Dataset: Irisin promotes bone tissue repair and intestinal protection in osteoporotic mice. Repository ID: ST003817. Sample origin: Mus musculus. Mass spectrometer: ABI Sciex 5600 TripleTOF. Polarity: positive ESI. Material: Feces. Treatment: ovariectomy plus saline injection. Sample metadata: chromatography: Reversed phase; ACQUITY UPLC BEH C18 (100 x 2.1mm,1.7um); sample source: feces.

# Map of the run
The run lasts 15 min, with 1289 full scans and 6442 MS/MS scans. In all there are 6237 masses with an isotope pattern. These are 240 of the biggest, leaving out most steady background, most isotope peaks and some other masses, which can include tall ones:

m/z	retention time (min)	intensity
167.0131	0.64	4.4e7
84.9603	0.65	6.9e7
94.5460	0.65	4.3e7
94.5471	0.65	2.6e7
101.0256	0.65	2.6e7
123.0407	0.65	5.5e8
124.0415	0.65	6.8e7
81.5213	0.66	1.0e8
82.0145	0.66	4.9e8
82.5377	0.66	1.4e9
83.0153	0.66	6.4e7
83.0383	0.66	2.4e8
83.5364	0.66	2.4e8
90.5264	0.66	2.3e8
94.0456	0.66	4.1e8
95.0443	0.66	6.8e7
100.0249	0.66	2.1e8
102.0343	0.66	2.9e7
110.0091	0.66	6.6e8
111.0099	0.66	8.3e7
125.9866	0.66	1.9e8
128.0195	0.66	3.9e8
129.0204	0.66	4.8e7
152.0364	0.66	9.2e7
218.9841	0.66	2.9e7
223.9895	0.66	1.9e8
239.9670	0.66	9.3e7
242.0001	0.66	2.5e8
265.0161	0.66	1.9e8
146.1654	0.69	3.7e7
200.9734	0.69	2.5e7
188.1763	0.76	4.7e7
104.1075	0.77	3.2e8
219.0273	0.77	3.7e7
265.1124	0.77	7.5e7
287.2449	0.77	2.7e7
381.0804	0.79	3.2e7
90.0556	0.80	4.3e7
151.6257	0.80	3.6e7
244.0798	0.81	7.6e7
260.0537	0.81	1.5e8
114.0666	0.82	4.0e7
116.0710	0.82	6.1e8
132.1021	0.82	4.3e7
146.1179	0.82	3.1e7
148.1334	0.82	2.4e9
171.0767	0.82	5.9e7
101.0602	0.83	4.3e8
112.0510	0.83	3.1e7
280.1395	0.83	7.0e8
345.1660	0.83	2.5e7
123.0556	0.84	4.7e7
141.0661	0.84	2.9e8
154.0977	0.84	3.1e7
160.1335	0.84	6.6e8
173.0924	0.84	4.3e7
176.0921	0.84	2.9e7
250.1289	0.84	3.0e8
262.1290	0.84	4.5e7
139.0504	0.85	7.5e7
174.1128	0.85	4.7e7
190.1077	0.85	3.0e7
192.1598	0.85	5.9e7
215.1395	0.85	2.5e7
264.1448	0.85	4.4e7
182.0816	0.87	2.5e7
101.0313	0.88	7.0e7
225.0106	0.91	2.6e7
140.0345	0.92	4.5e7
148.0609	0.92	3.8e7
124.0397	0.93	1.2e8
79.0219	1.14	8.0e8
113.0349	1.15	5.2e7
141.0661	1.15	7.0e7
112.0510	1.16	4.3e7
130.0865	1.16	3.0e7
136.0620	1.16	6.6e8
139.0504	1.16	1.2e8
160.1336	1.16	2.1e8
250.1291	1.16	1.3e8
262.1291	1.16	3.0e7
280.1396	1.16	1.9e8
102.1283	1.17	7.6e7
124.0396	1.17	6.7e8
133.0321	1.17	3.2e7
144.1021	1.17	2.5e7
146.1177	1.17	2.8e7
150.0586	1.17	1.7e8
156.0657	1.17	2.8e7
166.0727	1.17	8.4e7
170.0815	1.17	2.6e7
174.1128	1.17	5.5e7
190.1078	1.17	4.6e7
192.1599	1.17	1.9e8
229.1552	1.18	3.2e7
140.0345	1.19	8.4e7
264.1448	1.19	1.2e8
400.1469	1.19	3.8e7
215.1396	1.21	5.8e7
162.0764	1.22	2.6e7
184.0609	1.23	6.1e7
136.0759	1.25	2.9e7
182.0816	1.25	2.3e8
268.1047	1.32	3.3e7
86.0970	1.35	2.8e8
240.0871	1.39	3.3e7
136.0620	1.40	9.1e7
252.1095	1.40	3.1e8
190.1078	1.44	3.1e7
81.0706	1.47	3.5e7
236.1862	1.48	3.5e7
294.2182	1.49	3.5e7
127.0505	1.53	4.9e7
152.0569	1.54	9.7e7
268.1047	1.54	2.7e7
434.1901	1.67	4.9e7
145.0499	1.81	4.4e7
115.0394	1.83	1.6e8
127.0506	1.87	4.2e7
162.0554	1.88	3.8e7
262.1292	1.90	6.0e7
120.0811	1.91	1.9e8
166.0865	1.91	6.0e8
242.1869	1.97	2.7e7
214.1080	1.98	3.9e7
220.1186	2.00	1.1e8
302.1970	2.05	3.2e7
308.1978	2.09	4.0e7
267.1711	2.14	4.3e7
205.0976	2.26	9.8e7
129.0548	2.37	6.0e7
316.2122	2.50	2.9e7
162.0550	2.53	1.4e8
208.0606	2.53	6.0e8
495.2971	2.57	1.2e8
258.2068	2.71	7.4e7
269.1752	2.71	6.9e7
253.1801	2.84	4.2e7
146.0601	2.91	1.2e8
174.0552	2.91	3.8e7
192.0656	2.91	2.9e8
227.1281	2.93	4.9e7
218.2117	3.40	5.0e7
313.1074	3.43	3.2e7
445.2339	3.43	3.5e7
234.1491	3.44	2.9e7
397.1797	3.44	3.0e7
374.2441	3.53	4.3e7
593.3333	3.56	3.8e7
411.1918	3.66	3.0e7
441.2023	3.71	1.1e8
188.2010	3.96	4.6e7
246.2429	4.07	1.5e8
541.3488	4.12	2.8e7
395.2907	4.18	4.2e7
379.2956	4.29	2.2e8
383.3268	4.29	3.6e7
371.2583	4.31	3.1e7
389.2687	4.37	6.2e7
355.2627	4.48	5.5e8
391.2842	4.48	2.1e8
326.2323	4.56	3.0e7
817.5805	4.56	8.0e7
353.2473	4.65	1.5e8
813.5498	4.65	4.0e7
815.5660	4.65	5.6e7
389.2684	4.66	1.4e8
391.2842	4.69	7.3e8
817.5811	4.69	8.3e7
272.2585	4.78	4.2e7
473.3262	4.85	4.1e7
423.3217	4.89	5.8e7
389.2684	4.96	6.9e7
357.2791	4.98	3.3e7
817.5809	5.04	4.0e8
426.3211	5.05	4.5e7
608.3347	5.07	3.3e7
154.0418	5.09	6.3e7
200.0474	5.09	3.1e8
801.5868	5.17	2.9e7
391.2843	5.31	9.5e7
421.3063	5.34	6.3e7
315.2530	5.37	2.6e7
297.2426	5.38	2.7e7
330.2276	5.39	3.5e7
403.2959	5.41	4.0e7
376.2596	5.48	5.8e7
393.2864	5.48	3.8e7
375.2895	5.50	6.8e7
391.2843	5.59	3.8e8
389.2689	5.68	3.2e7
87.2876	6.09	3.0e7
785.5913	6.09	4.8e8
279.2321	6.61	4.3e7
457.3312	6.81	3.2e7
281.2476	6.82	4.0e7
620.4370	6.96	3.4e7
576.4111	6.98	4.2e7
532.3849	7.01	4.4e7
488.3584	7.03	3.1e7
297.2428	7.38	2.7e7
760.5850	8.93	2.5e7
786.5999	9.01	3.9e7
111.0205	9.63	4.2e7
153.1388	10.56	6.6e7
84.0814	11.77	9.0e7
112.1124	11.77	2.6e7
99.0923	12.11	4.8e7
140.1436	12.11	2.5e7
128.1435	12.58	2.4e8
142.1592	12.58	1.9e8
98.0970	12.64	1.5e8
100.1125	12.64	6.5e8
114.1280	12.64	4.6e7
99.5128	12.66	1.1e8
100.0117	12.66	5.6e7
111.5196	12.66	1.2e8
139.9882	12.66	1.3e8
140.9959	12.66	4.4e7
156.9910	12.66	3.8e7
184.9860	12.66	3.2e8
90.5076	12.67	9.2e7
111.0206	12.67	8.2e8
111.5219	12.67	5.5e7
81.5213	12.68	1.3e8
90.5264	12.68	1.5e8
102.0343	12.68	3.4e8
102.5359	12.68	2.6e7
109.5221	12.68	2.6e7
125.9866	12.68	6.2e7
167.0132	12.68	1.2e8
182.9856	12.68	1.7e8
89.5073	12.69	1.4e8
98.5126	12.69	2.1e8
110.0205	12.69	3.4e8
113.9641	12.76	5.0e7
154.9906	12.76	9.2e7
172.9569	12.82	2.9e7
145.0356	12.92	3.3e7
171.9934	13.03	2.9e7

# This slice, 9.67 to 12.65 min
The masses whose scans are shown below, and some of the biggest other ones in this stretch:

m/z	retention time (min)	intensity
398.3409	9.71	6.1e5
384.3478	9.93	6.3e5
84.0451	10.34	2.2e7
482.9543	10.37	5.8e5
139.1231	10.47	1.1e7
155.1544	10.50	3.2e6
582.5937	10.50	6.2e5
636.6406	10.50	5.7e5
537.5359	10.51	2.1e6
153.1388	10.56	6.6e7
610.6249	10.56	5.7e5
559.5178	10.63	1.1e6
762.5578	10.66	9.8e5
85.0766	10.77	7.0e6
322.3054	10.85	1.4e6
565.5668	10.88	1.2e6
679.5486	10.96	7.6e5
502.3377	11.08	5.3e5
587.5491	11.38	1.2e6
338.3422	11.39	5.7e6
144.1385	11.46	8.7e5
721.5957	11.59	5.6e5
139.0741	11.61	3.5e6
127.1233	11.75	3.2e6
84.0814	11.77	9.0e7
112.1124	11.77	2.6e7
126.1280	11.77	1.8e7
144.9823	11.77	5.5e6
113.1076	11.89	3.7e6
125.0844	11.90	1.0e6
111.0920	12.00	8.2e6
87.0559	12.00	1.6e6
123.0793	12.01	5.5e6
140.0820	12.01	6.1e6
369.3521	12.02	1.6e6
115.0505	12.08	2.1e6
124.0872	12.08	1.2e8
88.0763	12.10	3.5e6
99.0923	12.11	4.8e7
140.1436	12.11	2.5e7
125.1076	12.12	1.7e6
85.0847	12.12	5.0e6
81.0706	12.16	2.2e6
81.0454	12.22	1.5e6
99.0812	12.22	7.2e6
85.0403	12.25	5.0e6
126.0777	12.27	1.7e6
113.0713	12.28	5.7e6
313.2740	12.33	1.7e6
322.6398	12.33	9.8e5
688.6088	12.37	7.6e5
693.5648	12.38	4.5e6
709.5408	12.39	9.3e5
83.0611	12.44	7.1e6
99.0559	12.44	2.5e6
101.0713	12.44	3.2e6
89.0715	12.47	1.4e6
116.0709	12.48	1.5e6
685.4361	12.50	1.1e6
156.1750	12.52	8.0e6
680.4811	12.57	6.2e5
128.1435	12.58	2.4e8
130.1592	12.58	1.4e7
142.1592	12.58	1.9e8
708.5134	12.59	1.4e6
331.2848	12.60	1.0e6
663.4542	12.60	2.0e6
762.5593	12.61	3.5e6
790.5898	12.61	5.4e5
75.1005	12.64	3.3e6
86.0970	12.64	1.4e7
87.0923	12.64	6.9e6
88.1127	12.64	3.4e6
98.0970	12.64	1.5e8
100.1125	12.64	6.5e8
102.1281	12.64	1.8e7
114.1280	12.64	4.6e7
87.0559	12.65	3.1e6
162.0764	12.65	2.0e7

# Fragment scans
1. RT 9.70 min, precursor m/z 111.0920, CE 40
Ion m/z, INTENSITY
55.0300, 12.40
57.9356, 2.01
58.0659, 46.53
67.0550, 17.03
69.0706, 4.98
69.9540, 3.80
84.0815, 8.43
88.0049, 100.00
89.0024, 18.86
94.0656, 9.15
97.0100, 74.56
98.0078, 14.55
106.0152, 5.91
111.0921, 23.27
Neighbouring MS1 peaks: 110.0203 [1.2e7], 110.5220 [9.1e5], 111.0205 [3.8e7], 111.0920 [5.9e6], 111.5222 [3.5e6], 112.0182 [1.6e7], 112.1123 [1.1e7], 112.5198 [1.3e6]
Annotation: Ion formula probably C6H11N2+. Some main peaks are unassigned, so the spectrum may be mixed. The spectrum may be mixed.

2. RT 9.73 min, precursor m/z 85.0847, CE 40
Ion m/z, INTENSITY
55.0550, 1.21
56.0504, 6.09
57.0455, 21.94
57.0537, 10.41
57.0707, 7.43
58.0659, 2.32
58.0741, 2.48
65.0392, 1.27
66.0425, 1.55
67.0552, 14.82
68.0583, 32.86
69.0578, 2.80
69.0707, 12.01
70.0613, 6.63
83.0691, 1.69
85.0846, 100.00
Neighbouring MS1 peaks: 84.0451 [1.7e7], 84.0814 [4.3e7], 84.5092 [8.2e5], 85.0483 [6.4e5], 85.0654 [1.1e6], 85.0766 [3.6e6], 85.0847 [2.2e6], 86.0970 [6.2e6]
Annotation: Ion formula probably C5H10N+. What was isolated is the M+1 isotope of that ion. The spectrum may be mixed.

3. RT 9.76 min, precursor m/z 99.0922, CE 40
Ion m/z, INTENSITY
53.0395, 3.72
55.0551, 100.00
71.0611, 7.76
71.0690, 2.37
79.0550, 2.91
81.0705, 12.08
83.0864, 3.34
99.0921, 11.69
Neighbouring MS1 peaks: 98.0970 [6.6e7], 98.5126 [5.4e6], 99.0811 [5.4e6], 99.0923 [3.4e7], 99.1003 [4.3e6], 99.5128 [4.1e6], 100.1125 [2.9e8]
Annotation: Ion formula probably C5H11N2+. Estimated probability 0.66.
Peaks:
55.0551 = C4H7+ (loss of CH4N2)
71.0611 = C3H7N2+ (loss of C2H4)
99.0921 = C5H11N2+ (precursor)

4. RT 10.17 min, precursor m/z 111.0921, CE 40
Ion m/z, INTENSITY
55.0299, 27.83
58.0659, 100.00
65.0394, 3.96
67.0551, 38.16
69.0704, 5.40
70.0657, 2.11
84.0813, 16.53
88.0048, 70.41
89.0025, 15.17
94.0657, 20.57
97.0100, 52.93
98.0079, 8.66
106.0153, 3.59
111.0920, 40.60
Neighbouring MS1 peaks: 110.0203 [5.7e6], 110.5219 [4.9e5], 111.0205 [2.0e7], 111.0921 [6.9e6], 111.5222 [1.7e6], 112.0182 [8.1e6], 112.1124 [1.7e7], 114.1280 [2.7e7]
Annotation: Ion formula probably C6H11N2+. Estimated probability 0.59. The spectrum may be mixed.
Peaks:
55.0299 = C2H3N2+ (loss of C4H8)
58.0659 = C3H8N+ (loss of C3H3N)
67.0551 = C5H7+ (loss of CH4N2)
69.0704 = C5H9+ (loss of CH2N2)
84.0813 = C5H10N+ (loss of HCN)
94.0657 = C6H8N+ (loss of NH3)
111.0920 = C6H11N2+ (precursor)

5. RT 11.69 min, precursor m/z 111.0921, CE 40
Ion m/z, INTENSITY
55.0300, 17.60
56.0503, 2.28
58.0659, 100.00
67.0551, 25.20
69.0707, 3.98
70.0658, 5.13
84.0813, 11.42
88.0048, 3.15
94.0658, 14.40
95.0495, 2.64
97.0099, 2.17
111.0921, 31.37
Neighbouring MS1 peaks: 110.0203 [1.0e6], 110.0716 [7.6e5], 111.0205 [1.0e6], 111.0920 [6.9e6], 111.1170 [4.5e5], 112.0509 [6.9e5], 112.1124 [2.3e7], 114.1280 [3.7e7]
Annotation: The ion is C6H11N2+. Estimated probability 0.97.
Peaks:
55.0300 = C2H3N2+ (loss of C4H8)
58.0659 = C3H8N+ (loss of C3H3N)
67.0551 = C5H7+ (loss of CH4N2)
70.0658 = C4H8N+ (loss of C2H3N)
84.0813 = C5H10N+ (loss of HCN)
94.0658 = C6H8N+ (loss of NH3)
111.0921 = C6H11N2+ (precursor)

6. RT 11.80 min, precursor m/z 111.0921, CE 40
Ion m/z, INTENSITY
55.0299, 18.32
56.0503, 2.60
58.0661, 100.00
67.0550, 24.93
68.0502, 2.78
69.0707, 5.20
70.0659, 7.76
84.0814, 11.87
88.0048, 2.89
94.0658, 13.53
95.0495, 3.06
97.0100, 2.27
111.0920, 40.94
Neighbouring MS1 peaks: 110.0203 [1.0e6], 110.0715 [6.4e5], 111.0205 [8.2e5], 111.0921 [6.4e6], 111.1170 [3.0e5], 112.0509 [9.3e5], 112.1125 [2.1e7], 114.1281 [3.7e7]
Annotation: The ion is C6H11N2+. Estimated probability 0.97.
Peaks:
55.0299 = C2H3N2+ (loss of C4H8)
58.0661 = C3H8N+ (loss of C3H3N)
67.0550 = C5H7+ (loss of CH4N2)
69.0707 = C5H9+ (loss of CH2N2)
70.0659 = C4H8N+ (loss of C2H3N)
84.0814 = C5H10N+ (loss of HCN)
94.0658 = C6H8N+ (loss of NH3)
111.0920 = C6H11N2+ (precursor)

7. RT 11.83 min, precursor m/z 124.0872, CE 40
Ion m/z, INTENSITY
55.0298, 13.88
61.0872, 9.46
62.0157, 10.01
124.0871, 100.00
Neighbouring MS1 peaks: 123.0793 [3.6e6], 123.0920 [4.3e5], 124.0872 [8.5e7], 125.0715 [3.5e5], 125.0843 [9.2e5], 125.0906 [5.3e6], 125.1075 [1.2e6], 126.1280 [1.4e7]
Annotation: The ion is C6H10N3+. Estimated probability 0.90.
Peaks:
55.0298 = C2H3N2+ (loss of C4H7N)
124.0871 = C6H10N3+ (precursor)
Structure candidates for C6H9N3 [M+H]+, most likely first:
1-prop-2-enyl-2H-1,3,5-triazine, C=CCN1C=NC=NC1, p=0.06
1-cyclopropyl-2H-1,3,5-triazine, C1=NC=NCN1C1CC1, p=0.04
none of these, p=0.90

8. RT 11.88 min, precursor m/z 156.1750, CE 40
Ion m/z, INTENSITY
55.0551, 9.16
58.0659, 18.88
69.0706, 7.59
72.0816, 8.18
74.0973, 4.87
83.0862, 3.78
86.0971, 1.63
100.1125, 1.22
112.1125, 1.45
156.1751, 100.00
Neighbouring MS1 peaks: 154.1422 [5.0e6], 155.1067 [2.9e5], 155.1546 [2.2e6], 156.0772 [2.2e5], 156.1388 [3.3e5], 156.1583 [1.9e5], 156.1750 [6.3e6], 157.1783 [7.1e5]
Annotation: The ion is C10H22N+. Estimated probability 0.99.
Peaks:
55.0551 = C4H7+
58.0659 = C3H8N+ (loss of C7H14)
69.0706 = C5H9+ (loss of C5H13N)
72.0816 = C4H10N+ (loss of C6H12)
74.0973 = C4H12N+ (loss of C6H10)
83.0862 = C6H11+ (loss of C4H11N)
86.0971 = C5H12N+ (loss of C5H10)
100.1125 = C6H14N+ (loss of C4H8)
112.1125 = C7H14N+ (loss of C3H8)
156.1751 = C10H22N+ (precursor)

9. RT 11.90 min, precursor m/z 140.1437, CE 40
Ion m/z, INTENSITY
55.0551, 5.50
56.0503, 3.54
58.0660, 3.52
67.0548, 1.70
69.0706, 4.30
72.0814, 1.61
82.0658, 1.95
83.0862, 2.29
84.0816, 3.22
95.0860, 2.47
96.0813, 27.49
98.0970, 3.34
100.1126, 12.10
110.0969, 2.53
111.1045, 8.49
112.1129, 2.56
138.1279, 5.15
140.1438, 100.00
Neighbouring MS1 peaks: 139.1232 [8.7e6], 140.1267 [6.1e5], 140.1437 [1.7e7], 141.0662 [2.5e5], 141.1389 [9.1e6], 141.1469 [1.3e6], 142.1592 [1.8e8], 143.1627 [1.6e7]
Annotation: The ion is C9H18N+. Estimated probability 0.99.
Peaks:
55.0551 = C4H7+ (loss of C5H11N)
56.0503 = C3H6N+ (loss of C6H12)
58.0660 = C3H8N+ (loss of C6H10)
67.0548 = C5H7+ (loss of C4H11N)
69.0706 = C5H9+ (loss of C4H9N)
72.0814 = C4H10N+ (loss of C5H8)
82.0658 = C5H8N+ (loss of C4H10)
83.0862 = C6H11+ (loss of C3H7N)
84.0816 = C5H10N+ (loss of C4H8)
95.0860 = C7H11+ (loss of C2H7N)
96.0813 = C6H10N+ (loss of C3H8)
98.0970 = C6H12N+ (loss of C3H6)
100.1126 = C6H14N+ (loss of C3H4)
110.0969 = C7H12N+ (loss of C2H6)
112.1129 = C7H14N+ (loss of C2H4)
140.1438 = C9H18N+ (precursor)

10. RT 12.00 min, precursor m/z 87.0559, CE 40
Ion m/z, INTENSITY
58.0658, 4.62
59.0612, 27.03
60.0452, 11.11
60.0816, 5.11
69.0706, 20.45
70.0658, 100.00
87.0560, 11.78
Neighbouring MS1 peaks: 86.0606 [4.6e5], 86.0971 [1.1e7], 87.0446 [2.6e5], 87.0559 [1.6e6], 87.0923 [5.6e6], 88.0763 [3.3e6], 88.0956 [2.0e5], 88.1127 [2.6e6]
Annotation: Ion formula probably C3H7N2O+. This spectrum alone may not be enough to confirm it. The spectrum may be mixed.

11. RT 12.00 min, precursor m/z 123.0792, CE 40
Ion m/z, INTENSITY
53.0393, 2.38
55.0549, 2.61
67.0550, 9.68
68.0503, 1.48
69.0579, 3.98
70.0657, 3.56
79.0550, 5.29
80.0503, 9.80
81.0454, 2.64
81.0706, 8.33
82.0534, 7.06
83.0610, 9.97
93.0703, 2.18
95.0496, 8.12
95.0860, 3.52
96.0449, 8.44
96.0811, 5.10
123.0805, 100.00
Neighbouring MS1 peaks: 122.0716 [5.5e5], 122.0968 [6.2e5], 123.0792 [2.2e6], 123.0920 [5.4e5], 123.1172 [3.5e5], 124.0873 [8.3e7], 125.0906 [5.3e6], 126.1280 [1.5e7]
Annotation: Small ions: 95.0860 C7H11+, 95.0496 C6H7O+, 93.0703 C7H9+, 83.0610 C4H7N2+, 81.0706 C6H9+, 81.0454 C4H5N2+, 80.0503 C5H6N+, 79.0550 C6H7+, 70.0657 C4H8N+, 68.0503 C4H6N+, 67.0550 C5H7+, 55.0549 C4H7+, 53.0393 C4H5+.

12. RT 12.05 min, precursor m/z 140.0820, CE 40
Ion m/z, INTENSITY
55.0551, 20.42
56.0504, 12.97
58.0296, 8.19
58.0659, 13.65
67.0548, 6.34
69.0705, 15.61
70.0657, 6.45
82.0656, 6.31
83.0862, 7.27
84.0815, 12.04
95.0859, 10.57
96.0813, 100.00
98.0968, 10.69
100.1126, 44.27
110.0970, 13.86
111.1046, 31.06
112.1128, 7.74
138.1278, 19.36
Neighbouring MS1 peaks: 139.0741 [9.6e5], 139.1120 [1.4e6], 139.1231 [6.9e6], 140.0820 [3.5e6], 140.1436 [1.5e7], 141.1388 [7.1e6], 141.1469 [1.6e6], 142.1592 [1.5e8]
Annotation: The ion is C6H10N3O+. The spectrum may be mixed.

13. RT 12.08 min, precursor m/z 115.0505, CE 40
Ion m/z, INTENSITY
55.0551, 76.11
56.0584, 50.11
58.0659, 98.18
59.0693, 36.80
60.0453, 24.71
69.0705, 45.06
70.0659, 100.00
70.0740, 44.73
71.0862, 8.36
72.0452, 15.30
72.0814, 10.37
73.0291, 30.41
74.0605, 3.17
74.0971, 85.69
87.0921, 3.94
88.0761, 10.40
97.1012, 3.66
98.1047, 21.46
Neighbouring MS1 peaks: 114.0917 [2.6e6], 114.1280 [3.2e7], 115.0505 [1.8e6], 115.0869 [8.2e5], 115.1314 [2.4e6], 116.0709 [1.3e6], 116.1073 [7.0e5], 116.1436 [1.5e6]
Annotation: Small ions: 73.0291 C3H5O2+, 72.0452 C3H6NO+, 60.0453 C2H6NO+. The spectrum may be mixed.

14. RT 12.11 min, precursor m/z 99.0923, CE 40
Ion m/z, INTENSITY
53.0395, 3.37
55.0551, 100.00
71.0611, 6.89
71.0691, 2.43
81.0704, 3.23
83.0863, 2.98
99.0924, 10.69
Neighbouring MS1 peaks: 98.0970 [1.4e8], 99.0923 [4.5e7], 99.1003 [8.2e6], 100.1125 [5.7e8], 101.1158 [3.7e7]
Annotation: Ion formula probably C5H11N2+. Estimated probability 0.66.
Peaks:
55.0551 = C4H7+ (loss of CH4N2)
71.0611 = C3H7N2+ (loss of C2H4)
99.0924 = C5H11N2+ (precursor)

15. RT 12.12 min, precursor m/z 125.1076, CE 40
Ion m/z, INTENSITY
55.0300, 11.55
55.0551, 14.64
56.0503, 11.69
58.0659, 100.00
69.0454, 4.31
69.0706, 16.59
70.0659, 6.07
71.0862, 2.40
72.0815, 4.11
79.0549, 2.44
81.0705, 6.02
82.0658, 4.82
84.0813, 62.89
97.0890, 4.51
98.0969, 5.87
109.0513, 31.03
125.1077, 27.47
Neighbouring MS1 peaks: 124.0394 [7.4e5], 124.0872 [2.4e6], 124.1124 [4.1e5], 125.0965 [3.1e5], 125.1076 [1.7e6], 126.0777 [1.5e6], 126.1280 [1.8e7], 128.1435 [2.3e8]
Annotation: The ion is C7H13N2+. Estimated probability 0.94.
Peaks:
55.0300 = C2H3N2+ (loss of C5H10)
55.0551 = C4H7+ (loss of C3H6N2)
56.0503 = C3H6N+ (loss of C4H7N)
58.0659 = C3H8N+ (loss of C4H5N)
69.0454 = C3H5N2+ (loss of C4H8)
69.0706 = C5H9+ (loss of C2H4N2)
70.0659 = C4H8N+ (loss of C3H5N)
72.0815 = C4H10N+ (loss of C3H3N)
81.0705 = C6H9+ (loss of CH4N2)
82.0658 = C5H8N+ (loss of C2H5N)
84.0813 = C5H10N+ (loss of C2H3N)
98.0969 = C6H12N+ (loss of HCN)
125.1077 = C7H13N2+ (precursor)

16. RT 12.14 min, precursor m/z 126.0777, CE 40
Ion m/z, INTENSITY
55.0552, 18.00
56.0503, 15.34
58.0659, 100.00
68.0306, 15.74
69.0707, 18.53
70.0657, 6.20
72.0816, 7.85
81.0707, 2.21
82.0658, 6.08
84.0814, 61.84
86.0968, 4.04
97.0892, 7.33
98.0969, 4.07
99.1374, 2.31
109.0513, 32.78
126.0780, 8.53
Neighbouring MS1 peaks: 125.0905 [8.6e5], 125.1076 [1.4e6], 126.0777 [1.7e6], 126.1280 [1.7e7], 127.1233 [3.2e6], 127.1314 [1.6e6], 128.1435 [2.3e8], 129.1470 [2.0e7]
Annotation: Likely formula C4H7N5 ([M+H]+, ion C4H8N5+). Estimated probability 0.82. The spectrum may be mixed.
Peaks:
109.0513 = C4H5N4+ (loss of NH3)
126.0780 = C4H8N5+ (precursor)
Structure candidates for C4H7N5 [M+H]+, most likely first:
2-(1H-imidazol-5-yl)guanidine, NC(N)=Nc1cnc[nH]1, p=0.16
2,4,6-Triaminopyrimidine, Nc1cc(N)nc(N)n1, p=0.10
4-amino-1H-imidazole-5-carboximidamide, N=C(N)c1[nH]cnc1N, p=0.04
none of these, p=0.70

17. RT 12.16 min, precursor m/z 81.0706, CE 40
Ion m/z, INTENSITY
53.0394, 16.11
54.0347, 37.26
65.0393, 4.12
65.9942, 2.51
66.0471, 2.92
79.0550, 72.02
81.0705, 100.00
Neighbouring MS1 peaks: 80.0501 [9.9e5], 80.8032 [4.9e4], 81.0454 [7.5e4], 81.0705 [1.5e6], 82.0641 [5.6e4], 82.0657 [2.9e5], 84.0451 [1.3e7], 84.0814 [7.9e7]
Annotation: Losses from the precursor: C2H4 to 53.0394. Small ions: 79.0550 C6H7+, 65.0393 C5H5+, 53.0394 C4H5+.

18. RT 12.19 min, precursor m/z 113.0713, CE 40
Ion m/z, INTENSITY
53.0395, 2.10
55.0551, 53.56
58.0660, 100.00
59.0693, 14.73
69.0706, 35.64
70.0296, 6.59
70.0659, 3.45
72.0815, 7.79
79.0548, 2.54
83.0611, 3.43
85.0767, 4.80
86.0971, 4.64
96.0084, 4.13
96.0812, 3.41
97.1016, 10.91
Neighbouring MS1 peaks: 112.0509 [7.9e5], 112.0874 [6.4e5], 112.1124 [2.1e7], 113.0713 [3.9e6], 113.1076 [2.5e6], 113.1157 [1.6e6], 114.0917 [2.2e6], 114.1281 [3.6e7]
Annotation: Ion formula probably C5H9N2O+. This spectrum alone may not be enough to confirm it. Estimated probability 0.69. The spectrum may be mixed.
Peaks:
55.0551 = C4H7+ (loss of CH2N2O)
58.0660 = C3H8N+ (loss of C2HNO)
70.0296 = C3H4NO+ (loss of C2H5N)
85.0767 = C4H9N2+ (loss of CO)

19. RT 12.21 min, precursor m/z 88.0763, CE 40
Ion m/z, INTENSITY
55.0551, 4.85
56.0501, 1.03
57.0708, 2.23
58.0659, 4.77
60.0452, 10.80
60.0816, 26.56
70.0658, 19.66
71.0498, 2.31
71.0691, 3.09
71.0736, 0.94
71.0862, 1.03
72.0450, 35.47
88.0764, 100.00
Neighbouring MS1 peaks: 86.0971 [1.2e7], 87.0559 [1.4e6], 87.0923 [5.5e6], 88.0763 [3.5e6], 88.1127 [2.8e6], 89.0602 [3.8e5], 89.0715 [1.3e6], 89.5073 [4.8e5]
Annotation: Likely formula C4H9NO ([M+H]+, ion C4H10NO+). Estimated probability 0.87.
Peaks:
58.0659 = C3H8N+ (loss of CH2O)
60.0452 = C2H6NO+ (loss of C2H4)
60.0816 = C3H10N+ (loss of CO)
70.0658 = C4H8N+ (loss of H2O)
71.0498 = C4H7O+ (loss of NH3)
72.0450 = C3H6NO+ (loss of CH4)
88.0764 = C4H10NO+ (precursor)
Structure candidates for C4H9NO [M+H]+, most likely first:
Dimethylacetamide, CC(=O)N(C)C, p=0.32
Isobutyramide, CC(C)C(N)=O, p=0.13
Butyramide, CCCC(N)=O, p=0.07
2-methylazetidin-2-ol, CC1(O)CCN1, p=0.06
2-amino-2-methylcyclopropan-1-ol, CC1(N)CC1O, p=0.04
none of these, p=0.38

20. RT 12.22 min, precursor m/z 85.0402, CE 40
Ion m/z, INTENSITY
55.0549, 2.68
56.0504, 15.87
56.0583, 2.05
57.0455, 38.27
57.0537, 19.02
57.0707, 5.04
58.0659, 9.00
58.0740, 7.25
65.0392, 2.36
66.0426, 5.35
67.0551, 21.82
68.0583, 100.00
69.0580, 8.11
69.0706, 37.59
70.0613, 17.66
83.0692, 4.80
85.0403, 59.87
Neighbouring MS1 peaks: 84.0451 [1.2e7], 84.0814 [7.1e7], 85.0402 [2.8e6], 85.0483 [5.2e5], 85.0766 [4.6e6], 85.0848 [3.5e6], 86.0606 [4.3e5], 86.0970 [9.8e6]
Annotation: Losses from the precursor: CO to 57.0455. Small ions: 57.0455 C2H5N2+. The spectrum may be mixed.

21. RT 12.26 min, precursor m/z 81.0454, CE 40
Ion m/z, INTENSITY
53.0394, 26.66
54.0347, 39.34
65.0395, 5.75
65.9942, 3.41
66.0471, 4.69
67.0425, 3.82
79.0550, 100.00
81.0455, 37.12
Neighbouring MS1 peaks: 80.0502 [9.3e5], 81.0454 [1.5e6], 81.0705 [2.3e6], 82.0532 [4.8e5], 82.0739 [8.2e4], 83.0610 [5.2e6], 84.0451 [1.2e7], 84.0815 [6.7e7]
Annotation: Losses from the precursor: HCN to 54.0347. Small ions: 54.0347 C3H4N+, 53.0394 C4H5+. The spectrum may be mixed.

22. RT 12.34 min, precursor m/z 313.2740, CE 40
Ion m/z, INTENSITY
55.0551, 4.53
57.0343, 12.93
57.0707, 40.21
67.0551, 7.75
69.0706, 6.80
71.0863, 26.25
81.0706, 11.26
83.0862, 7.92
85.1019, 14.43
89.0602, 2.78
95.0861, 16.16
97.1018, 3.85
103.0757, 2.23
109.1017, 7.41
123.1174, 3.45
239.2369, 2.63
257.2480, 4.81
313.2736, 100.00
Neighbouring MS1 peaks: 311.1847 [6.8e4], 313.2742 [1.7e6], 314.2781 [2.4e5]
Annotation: The ion is C19H37O3+. Estimated probability 1.00. Likely class: Glycerolipids.
Peaks:
55.0551 = C4H7+
57.0343 = C3H5O+
57.0707 = C4H9+
67.0551 = C5H7+
69.0706 = C5H9+
71.0863 = C5H11+
81.0706 = C6H9+
83.0862 = C6H11+
85.1019 = C6H13+
95.0861 = C7H11+
97.1018 = C7H13+
103.0757 = C5H11O2+
109.1017 = C8H13+
123.1174 = C9H15+
239.2369 = C16H31O+ (loss of C3H6O2)
257.2480 = C16H33O2+ (loss of C3H4O)
313.2736 = C19H37O3+ (precursor)

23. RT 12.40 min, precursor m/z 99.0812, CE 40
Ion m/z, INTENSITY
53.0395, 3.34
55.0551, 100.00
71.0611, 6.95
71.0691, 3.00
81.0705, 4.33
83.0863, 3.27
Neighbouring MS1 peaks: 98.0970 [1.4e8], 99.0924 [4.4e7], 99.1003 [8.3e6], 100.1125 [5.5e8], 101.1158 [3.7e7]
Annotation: Likely formula C6H10O ([M+H]+, ion C6H11O+). Estimated probability 0.72. The spectrum may be mixed.
Peaks:
55.0551 = C4H7+ (loss of C2H4O)
81.0705 = C6H9+ (loss of H2O)
Structure candidates for C6H10O [M+H]+, most likely first:
Mesityl oxide, CC(=O)C=C(C)C, p=0.41
2-Methyl-2-pentenal, CCC=C(C)C=O, p=0.05
4-Methyl-2-pentenal, CC(C)C=CC=O, p=0.03
none of these, p=0.51

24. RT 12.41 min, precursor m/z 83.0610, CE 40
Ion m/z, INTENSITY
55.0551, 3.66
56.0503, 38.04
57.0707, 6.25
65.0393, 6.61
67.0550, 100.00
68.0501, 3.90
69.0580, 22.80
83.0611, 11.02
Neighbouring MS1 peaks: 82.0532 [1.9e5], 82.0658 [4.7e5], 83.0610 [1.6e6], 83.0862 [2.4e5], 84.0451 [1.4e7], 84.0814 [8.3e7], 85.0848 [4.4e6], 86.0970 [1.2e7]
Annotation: Losses from the precursor: HCN to 56.0503. Small ions: 56.0503 C3H6N+.

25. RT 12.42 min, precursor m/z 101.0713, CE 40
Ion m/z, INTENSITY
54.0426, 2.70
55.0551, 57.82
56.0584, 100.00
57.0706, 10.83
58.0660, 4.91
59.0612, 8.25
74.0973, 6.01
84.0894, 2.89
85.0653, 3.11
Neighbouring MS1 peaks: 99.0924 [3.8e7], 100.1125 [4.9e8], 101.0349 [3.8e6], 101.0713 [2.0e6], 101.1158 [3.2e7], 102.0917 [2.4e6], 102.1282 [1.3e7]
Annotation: Likely formula C4H8N2O ([M+H]+, ion C4H9N2O+). The spectrum may be mixed.

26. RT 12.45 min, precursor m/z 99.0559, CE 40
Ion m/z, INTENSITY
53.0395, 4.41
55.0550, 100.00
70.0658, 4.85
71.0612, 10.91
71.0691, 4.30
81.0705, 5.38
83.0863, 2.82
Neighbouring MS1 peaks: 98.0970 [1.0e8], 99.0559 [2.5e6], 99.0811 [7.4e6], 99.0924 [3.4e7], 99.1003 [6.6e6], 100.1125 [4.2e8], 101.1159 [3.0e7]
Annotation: Likely formula C4H6N2O ([M+H]+, ion C4H7N2O+). The spectrum may be mixed.

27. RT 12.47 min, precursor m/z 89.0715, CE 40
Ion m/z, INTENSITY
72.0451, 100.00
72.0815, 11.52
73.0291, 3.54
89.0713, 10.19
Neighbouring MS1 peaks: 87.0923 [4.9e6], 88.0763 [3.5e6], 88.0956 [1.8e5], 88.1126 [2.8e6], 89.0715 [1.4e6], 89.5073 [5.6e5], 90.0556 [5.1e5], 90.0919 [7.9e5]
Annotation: Likely formula C3H8N2O ([M+H]+, ion C3H9N2O+). Estimated probability 0.85.
Peaks:
72.0451 = C3H6NO+ (loss of NH3)
89.0713 = C3H9N2O+ (precursor)
Structure candidates for C3H8N2O [M+H]+, most likely first:
1,1-Dimethylurea, CN(C)C(N)=O, p=0.07
alaninamide, CC(N)C(N)=O, p=0.04
beta-alaninamide, NCCC(N)=O, p=0.03
none of these, p=0.86

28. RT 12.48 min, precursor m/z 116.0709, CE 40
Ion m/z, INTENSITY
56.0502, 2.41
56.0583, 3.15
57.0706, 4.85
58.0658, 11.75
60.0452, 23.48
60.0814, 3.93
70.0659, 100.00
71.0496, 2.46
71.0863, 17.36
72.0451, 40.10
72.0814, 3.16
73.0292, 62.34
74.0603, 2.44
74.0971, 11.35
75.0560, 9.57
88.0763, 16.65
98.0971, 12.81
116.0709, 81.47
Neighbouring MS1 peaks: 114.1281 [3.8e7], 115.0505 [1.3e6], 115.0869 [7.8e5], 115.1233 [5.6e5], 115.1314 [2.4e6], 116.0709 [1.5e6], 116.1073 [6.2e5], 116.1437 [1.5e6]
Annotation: Likely formula C5H9NO2 ([M+H]+, ion C5H10NO2+). Estimated probability 0.75. The spectrum may be mixed.
Peaks:
57.0706 = C4H9+ (loss of CHNO2)
58.0658 = C3H8N+ (loss of C2H2O2)
60.0452 = C2H6NO+ (loss of C3H4O)
70.0659 = C4H8N+ (loss of CH2O2)
72.0451 = C3H6NO+ (loss of C2H4O)
73.0292 = C3H5O2+ (loss of C2H5N)
88.0763 = C4H10NO+ (loss of CO)
116.0709 = C5H10NO2+ (precursor)

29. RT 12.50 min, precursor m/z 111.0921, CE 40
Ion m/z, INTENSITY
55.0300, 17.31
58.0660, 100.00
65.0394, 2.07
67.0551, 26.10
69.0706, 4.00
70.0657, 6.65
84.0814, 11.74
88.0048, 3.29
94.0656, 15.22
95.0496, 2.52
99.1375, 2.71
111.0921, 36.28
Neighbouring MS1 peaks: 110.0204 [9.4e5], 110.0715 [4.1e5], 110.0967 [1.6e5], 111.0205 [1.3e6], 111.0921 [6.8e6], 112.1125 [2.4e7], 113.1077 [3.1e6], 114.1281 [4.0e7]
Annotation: The ion is C6H11N2+. Estimated probability 0.97.
Peaks:
55.0300 = C2H3N2+ (loss of C4H8)
58.0660 = C3H8N+ (loss of C3H3N)
67.0551 = C5H7+ (loss of CH4N2)
69.0706 = C5H9+ (loss of CH2N2)
70.0657 = C4H8N+ (loss of C2H3N)
84.0814 = C5H10N+ (loss of HCN)
94.0656 = C6H8N+ (loss of NH3)
111.0921 = C6H11N2+ (precursor)

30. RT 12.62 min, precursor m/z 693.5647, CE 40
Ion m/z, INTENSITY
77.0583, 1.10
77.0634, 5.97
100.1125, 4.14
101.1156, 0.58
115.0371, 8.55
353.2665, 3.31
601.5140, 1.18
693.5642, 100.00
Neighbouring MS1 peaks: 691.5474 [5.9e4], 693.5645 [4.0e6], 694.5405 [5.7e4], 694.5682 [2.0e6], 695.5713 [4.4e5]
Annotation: Ion formula probably C40H78NaO7+. Another ion of the same compound would help confirm this.

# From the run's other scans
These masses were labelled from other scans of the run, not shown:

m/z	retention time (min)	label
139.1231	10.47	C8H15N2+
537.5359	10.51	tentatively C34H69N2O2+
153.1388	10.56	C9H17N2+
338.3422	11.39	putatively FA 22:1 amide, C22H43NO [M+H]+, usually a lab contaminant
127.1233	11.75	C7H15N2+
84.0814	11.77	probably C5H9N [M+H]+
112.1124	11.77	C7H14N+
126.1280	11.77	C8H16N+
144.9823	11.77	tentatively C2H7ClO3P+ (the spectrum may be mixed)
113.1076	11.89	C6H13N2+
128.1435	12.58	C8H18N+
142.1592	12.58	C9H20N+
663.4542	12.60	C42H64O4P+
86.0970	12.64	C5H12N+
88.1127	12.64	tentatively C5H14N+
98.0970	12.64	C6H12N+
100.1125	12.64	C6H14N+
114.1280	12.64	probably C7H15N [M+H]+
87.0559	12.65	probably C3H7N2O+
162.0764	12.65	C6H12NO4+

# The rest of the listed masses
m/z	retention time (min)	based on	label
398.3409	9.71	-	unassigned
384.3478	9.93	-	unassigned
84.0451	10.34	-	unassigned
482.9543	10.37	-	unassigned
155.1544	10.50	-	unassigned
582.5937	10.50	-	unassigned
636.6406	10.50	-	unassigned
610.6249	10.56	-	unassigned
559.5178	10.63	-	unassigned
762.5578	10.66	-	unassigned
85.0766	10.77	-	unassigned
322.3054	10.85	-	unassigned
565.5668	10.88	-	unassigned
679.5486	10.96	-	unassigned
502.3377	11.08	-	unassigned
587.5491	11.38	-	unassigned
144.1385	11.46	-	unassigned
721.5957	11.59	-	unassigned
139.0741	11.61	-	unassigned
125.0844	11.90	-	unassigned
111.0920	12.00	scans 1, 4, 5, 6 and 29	tentatively C6H11N2+ (the spectrum may be mixed)
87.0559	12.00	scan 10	tentatively C3H7N2O+ (the spectrum may be mixed)
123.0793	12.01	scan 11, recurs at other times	unassigned (perhaps background, or a peak's tail)
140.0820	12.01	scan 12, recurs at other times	probably C6H10N3O+ (the spectrum may be mixed) (perhaps background, or a peak's tail)
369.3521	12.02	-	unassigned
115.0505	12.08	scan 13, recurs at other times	unassigned (perhaps background, or a peak's tail)
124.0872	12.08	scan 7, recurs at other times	C6H10N3+ (perhaps background, or a peak's tail)
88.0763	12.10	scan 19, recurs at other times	probably C4H9NO [M+H]+ (perhaps background, or a peak's tail)
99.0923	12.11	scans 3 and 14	tentatively C5H11N2+
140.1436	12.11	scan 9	C9H18N+
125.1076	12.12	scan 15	C7H13N2+
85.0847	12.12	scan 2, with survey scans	probably an isotope peak of 84.0814
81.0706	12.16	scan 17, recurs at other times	unassigned (perhaps background, or a peak's tail)
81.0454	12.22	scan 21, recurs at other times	unassigned (perhaps background, or a peak's tail)
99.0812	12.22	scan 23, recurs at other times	probably C6H10O [M+H]+ (the spectrum may be mixed) (perhaps background, or a peak's tail)
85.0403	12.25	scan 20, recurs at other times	unassigned (perhaps background, or a peak's tail)
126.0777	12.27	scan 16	probably C4H7N5 [M+H]+ (the spectrum may be mixed)
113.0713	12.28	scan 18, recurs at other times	tentatively C5H9N2O+ (the spectrum may be mixed) (perhaps background, or a peak's tail)
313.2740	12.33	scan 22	C19H37O3+
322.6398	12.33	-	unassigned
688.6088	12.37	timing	probably [M+NH4]+ of the molecule that gives 693.5648 (tentatively C40H78O7)
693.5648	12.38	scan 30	tentatively C40H78NaO7+, which with 688.6088 and 709.5408 fits [M+Na]+ of C40H78O7
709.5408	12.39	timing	probably [M+K]+ of the molecule that gives 693.5648 (tentatively C40H78O7)
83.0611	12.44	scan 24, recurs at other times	unassigned (perhaps background, or a peak's tail)
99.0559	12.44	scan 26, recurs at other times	probably C4H6N2O [M+H]+ (the spectrum may be mixed) (perhaps background, or a peak's tail)
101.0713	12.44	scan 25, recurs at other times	probably C4H8N2O [M+H]+ (the spectrum may be mixed) (perhaps background, or a peak's tail)
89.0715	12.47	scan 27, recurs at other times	probably C3H8N2O [M+H]+ (perhaps background, or a peak's tail)
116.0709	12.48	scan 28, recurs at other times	probably C5H9NO2 [M+H]+ (the spectrum may be mixed) (perhaps background, or a peak's tail)
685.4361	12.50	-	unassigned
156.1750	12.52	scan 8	C10H22N+
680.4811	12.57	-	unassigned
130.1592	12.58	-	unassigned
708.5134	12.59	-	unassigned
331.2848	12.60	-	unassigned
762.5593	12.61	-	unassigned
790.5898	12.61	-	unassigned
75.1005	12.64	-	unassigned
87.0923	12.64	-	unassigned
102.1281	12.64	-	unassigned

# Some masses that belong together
- At 12.38 min, 3 masses probably come from one molecule, C40H78O7: 693.5648 [M+Na]+, 688.6088 [M+NH4]+ and 709.5408 [M+K]+.